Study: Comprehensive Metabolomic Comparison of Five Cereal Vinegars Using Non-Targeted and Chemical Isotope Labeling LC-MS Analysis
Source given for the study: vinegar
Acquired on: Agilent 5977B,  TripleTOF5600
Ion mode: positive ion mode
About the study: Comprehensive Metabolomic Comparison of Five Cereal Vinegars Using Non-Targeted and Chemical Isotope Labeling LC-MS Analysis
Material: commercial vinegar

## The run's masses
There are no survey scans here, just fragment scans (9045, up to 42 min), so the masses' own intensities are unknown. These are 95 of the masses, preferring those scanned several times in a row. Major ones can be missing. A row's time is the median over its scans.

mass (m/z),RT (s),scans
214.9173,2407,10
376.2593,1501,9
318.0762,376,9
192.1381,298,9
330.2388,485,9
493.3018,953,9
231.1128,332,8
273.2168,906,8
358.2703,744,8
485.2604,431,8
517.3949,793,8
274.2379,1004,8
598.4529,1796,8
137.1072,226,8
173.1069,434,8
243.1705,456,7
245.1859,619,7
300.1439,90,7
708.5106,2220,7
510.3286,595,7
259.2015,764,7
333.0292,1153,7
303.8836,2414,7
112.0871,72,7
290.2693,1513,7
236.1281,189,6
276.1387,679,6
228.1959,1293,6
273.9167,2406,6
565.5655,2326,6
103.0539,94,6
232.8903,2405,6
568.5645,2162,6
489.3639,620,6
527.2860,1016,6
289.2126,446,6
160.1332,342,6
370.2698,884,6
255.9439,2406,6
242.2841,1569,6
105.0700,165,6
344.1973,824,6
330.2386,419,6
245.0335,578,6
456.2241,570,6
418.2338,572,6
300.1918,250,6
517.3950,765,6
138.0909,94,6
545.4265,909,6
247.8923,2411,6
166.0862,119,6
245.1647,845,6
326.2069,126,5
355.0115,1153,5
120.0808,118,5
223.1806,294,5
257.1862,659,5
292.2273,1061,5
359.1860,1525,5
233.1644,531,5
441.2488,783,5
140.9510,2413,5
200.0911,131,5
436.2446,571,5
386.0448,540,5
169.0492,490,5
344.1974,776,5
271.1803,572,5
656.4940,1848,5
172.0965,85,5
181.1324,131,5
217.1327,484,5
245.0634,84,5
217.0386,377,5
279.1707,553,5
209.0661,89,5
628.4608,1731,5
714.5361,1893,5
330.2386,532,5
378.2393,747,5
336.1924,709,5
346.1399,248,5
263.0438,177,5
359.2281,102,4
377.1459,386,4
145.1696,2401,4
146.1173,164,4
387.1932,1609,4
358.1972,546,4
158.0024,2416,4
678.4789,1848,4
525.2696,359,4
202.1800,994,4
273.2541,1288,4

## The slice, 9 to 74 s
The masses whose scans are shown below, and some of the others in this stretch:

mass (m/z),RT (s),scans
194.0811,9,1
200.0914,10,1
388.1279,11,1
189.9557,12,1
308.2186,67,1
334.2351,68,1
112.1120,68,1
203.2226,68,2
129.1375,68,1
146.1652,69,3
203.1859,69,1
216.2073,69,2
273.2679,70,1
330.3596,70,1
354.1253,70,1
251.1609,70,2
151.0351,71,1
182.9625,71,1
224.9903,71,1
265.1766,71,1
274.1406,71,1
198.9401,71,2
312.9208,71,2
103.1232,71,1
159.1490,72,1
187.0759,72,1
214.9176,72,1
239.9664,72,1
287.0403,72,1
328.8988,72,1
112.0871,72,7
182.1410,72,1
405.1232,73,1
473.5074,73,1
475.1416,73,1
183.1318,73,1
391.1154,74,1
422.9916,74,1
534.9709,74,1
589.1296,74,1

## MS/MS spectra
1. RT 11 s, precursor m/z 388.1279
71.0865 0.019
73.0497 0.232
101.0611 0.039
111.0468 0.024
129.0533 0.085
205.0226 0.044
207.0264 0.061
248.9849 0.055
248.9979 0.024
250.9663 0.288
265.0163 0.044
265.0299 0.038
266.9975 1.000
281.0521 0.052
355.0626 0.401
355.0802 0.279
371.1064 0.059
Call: Likely siloxane background ion. Confidence 0.95.

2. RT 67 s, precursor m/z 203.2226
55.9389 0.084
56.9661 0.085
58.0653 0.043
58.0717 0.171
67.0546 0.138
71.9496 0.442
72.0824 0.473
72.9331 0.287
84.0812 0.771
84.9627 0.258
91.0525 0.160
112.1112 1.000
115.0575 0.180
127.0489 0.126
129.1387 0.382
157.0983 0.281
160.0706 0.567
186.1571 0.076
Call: Composition C10H27N4+; not identified further. Much of the strong signal is not assigned to this ion.

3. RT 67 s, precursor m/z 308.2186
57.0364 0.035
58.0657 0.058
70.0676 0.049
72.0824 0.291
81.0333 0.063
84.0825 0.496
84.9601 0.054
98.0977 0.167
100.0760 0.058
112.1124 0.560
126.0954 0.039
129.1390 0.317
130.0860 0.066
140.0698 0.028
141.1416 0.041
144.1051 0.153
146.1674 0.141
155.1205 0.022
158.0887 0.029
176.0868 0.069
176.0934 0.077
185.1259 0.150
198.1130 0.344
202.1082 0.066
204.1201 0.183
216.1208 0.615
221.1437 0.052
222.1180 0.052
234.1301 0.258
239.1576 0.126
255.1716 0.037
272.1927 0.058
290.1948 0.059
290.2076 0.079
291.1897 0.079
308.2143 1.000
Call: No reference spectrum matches. No confident formula. Mass differences fit H2O to 290.2076, C6H10O5 to 146.1674. Small ions: 129.1390 C7H17N2+, 112.1124 C7H14N+, 98.0977 C6H12N+, 58.0657 C3H8N+.

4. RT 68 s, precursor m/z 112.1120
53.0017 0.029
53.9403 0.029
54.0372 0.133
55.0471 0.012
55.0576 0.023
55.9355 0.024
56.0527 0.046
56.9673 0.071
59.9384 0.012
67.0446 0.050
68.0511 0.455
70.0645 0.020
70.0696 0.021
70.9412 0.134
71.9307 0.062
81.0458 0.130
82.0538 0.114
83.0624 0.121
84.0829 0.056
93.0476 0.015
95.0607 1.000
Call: Composition C7H14N+; not identified further. May be an in-source fragment. Much of the strong signal is not assigned to this ion.

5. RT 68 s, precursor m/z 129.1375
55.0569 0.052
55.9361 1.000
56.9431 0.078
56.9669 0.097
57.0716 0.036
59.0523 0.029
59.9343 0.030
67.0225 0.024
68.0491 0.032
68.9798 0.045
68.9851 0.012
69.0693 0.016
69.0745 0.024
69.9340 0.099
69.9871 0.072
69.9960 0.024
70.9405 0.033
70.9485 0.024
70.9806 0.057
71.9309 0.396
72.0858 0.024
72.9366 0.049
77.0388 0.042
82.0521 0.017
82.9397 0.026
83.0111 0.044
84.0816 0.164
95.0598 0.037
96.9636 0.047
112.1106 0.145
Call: Best ion formula, uncertain: C7H17N2+. May be an in-source fragment. Much of the strong signal is not assigned to this ion.

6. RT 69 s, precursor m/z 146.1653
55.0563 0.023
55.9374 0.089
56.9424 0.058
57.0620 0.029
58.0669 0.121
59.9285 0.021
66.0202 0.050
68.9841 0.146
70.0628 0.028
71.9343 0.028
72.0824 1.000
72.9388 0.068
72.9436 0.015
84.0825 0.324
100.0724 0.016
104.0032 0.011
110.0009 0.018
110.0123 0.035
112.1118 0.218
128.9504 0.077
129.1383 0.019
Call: Composition C7H20N3+; not identified further. A better scan would help confirm this. Much of the strong signal is not assigned to this ion.

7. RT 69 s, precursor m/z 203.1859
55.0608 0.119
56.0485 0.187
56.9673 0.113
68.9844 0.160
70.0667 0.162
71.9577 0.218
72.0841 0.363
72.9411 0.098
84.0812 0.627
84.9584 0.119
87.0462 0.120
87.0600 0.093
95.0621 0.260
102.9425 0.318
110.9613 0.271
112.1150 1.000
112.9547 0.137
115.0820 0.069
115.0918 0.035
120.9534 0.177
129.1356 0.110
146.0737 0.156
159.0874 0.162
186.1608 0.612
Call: Best ion formula, uncertain: C9H23N4O+. Much of the strong signal is not assigned to this ion.

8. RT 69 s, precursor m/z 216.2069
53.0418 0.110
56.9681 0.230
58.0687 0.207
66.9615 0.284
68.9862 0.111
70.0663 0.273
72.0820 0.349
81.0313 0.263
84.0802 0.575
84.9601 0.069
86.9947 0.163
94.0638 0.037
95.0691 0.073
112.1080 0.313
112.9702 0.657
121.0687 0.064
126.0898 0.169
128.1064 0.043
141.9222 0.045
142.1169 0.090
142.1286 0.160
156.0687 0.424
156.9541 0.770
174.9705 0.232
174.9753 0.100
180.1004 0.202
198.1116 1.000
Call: Best ion formula, uncertain: C11H26N3O+. This spectrum alone may not be enough to confirm it. Much of the strong signal is not assigned to this ion.

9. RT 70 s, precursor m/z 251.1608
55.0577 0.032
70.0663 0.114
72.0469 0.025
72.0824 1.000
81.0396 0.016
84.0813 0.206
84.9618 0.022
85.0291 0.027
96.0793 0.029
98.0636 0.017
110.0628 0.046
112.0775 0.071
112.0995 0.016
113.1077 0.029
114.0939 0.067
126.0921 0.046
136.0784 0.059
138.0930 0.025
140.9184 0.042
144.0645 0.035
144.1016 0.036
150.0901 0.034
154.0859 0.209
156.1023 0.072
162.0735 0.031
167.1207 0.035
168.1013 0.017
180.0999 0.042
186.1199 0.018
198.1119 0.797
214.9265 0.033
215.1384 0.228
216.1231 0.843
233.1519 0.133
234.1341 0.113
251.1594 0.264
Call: C10H23N2O5+; most likely C10H22N2O5 as [M+H]+. No structure assigned. Confidence 0.96.
Ranked candidates for C10H22N2O5 [M+H]+: 10% NCCCCNCC(=O)C(O)C(O)C(O)CO (in silico); 6% NCCCCNCC1(O)OCC(O)C(O)C1O (in silico); 4% NCCCCNC(C=O)C(O)C(O)C(O)CO (in silico); 80% none of these
Peak formulas, by exact mass: 70.0663 C4H8N+ (C6H15NO5 lost); 84.0813 C5H10N+ (C5H13NO5 lost); 126.0921 C7H12NO+; 154.0859 C8H12NO2+; 156.1023 C8H14NO2+; 198.1119 C10H16NO3+ (2 H2O + NH3 lost); 215.1384 C10H19N2O3+ (2 H2O lost); 216.1231 C10H18NO4+ (H2O + NH3 lost); 234.1341 C10H20NO5+ (NH3 lost); 251.1594 precursor

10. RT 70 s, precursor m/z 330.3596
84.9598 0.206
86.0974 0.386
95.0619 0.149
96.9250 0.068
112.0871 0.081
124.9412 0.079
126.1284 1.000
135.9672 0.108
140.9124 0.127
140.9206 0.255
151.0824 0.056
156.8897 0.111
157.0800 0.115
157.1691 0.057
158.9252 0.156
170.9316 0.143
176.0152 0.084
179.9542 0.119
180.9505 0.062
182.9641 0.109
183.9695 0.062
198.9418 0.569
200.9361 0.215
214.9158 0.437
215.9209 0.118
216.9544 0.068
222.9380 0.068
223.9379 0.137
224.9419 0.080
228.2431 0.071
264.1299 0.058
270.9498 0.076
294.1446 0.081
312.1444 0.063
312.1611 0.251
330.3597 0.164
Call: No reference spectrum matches. No confident formula. Small ions: 157.1691 C9H21N2+, 126.1284 C8H16N+, 86.0974 C5H12N+. Commonly read as 86.0974 (leucine or isoleucine immonium), though other structures fit.

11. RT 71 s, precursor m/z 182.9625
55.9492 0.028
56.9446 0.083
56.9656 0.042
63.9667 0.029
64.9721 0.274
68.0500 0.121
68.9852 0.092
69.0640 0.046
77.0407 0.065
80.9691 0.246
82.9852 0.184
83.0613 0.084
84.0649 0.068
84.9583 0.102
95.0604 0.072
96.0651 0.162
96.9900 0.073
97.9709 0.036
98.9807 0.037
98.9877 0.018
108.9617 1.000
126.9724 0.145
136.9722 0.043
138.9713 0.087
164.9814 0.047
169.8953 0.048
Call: Likely inorganic or metal-containing ion. Confidence 0.80.

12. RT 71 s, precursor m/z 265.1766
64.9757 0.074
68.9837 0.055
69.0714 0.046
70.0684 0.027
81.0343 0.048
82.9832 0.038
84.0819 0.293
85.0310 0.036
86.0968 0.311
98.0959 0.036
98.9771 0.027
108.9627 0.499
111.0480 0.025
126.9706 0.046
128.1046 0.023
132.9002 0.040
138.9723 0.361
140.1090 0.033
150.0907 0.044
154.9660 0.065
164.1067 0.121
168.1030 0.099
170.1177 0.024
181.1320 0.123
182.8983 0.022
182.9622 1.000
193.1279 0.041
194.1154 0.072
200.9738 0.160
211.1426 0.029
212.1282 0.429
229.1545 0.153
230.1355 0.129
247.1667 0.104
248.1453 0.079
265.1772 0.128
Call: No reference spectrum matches. No confident formula. Mass differences fit H2O to 247.1667. Small ions: 86.0968 C5H12N+, 84.0819 C5H10N+. Commonly read as 86.0968 (leucine or isoleucine immonium), 84.0819 (lysine or pipecolate immonium), though other structures fit.

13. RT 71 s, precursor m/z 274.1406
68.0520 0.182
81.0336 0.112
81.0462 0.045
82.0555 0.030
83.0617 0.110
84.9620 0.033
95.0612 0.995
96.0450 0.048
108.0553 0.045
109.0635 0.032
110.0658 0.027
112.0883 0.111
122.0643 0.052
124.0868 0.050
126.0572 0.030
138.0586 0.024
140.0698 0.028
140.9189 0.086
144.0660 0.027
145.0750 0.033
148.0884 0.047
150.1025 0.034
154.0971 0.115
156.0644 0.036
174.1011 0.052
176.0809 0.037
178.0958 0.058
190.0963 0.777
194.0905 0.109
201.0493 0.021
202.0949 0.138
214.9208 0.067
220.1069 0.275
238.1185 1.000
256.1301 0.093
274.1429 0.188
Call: C11H20N3O5+; most likely C11H19N3O5 as [M+H]+. No structure assigned. Confidence 0.97.
Ranked candidates for C11H19N3O5 [M+H]+: 8% O=CC(NCCc1c[nH]cn1)C(O)C(O)C(O)CO (in silico); 5% O=C(CNCCc1cnc[nH]1)C(O)C(O)C(O)CO (in silico); 87% none of these
Peak formulas, by exact mass: 81.0336 C5H5O+ (C6H15N3O4 lost); 95.0612 C5H7N2+ (C6H13NO5 lost); 96.0450 C5H6NO+ (C6H14N2O4 lost); 108.0553 C5H6N3+ (C6H14O5 lost); 124.0868 C6H10N3+ (C5H10O5 lost); 154.0971 C7H12N3O+ (C4H8O4 lost); 220.1069 C11H14N3O2+ (3 H2O lost); 238.1185 C11H16N3O3+ (2 H2O lost); 256.1301 C11H18N3O4+ (H2O lost); 274.1429 precursor

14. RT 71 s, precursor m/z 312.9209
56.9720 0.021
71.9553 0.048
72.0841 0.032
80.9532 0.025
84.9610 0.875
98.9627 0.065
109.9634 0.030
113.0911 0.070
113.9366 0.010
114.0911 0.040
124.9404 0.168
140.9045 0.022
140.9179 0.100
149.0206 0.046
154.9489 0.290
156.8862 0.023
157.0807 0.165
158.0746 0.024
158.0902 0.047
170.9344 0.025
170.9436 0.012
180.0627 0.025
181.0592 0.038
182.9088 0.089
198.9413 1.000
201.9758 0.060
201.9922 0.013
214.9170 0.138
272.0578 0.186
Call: Likely inorganic or metal-containing ion. Confidence 0.80.

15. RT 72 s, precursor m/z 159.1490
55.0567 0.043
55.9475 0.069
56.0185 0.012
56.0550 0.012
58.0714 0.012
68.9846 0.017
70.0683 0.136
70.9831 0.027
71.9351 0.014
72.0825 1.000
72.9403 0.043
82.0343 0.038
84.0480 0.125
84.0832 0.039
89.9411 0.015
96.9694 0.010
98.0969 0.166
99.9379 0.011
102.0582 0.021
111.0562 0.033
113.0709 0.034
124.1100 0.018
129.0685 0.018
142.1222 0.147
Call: C8H19N2O+; most likely C8H18N2O as [M+H]+. No structure assigned. Much of the strong signal is not assigned to this ion.

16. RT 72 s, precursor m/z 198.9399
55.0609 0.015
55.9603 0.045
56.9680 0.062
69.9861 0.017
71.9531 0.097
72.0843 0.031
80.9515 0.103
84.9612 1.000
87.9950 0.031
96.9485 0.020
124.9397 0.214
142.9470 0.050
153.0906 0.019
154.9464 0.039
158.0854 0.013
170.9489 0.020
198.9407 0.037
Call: Likely inorganic or metal-containing ion. Confidence 0.80.

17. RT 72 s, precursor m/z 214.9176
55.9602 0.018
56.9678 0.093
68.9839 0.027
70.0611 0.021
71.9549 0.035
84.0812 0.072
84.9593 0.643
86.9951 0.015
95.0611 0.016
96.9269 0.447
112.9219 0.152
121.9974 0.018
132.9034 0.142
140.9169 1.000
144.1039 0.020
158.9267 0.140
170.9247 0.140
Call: Likely inorganic or metal-containing ion. Confidence 0.80.

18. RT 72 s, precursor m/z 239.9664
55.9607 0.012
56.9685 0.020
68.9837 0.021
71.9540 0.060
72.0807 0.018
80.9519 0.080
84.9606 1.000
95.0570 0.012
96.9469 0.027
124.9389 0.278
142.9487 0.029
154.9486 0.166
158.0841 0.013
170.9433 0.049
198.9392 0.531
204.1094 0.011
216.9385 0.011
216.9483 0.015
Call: Likely inorganic or metal-containing ion. Confidence 0.80.

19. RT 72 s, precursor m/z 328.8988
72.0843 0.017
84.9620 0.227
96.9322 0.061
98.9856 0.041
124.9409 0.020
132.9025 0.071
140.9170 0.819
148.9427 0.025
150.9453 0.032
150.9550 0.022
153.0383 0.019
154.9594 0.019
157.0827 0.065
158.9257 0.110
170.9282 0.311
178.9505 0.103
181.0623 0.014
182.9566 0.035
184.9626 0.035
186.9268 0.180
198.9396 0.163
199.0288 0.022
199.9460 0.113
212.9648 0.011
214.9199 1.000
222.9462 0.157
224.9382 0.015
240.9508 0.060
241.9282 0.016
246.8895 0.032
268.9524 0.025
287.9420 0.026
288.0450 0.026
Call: Likely inorganic or metal-containing ion. Confidence 0.80.

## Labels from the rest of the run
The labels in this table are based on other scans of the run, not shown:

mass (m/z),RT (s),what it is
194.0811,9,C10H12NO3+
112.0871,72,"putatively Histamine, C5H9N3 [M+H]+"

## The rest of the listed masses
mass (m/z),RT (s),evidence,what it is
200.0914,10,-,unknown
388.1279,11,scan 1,probably a siloxane background ion
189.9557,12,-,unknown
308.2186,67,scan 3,unknown
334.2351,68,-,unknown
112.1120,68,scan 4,probably C7H14N+ (the spectrum may be mixed)
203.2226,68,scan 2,probably C10H27N4+ (the spectrum may be mixed)
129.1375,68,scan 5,tentatively C7H17N2+ (the spectrum may be mixed)
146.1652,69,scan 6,probably C7H20N3+ (the spectrum may be mixed)
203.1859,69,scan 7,tentatively C9H23N4O+ (the spectrum may be mixed)
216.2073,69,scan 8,tentatively C11H26N3O+ (the spectrum may be mixed)
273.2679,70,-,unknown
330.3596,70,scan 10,unknown
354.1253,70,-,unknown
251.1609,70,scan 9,probably C10H22N2O5 [M+H]+
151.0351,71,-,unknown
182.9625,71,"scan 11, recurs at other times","probably an inorganic or metal-containing ion (perhaps background, or a peak's tail)"
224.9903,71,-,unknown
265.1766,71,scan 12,unknown
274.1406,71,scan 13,probably C11H19N3O5 [M+H]+
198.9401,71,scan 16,probably an inorganic or metal-containing ion
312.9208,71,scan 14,probably an inorganic or metal-containing ion
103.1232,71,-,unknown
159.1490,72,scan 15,probably C8H18N2O [M+H]+ (the spectrum may be mixed)
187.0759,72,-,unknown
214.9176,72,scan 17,probably an inorganic or metal-containing ion
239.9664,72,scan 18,probably an inorganic or metal-containing ion
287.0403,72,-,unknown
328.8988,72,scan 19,probably an inorganic or metal-containing ion
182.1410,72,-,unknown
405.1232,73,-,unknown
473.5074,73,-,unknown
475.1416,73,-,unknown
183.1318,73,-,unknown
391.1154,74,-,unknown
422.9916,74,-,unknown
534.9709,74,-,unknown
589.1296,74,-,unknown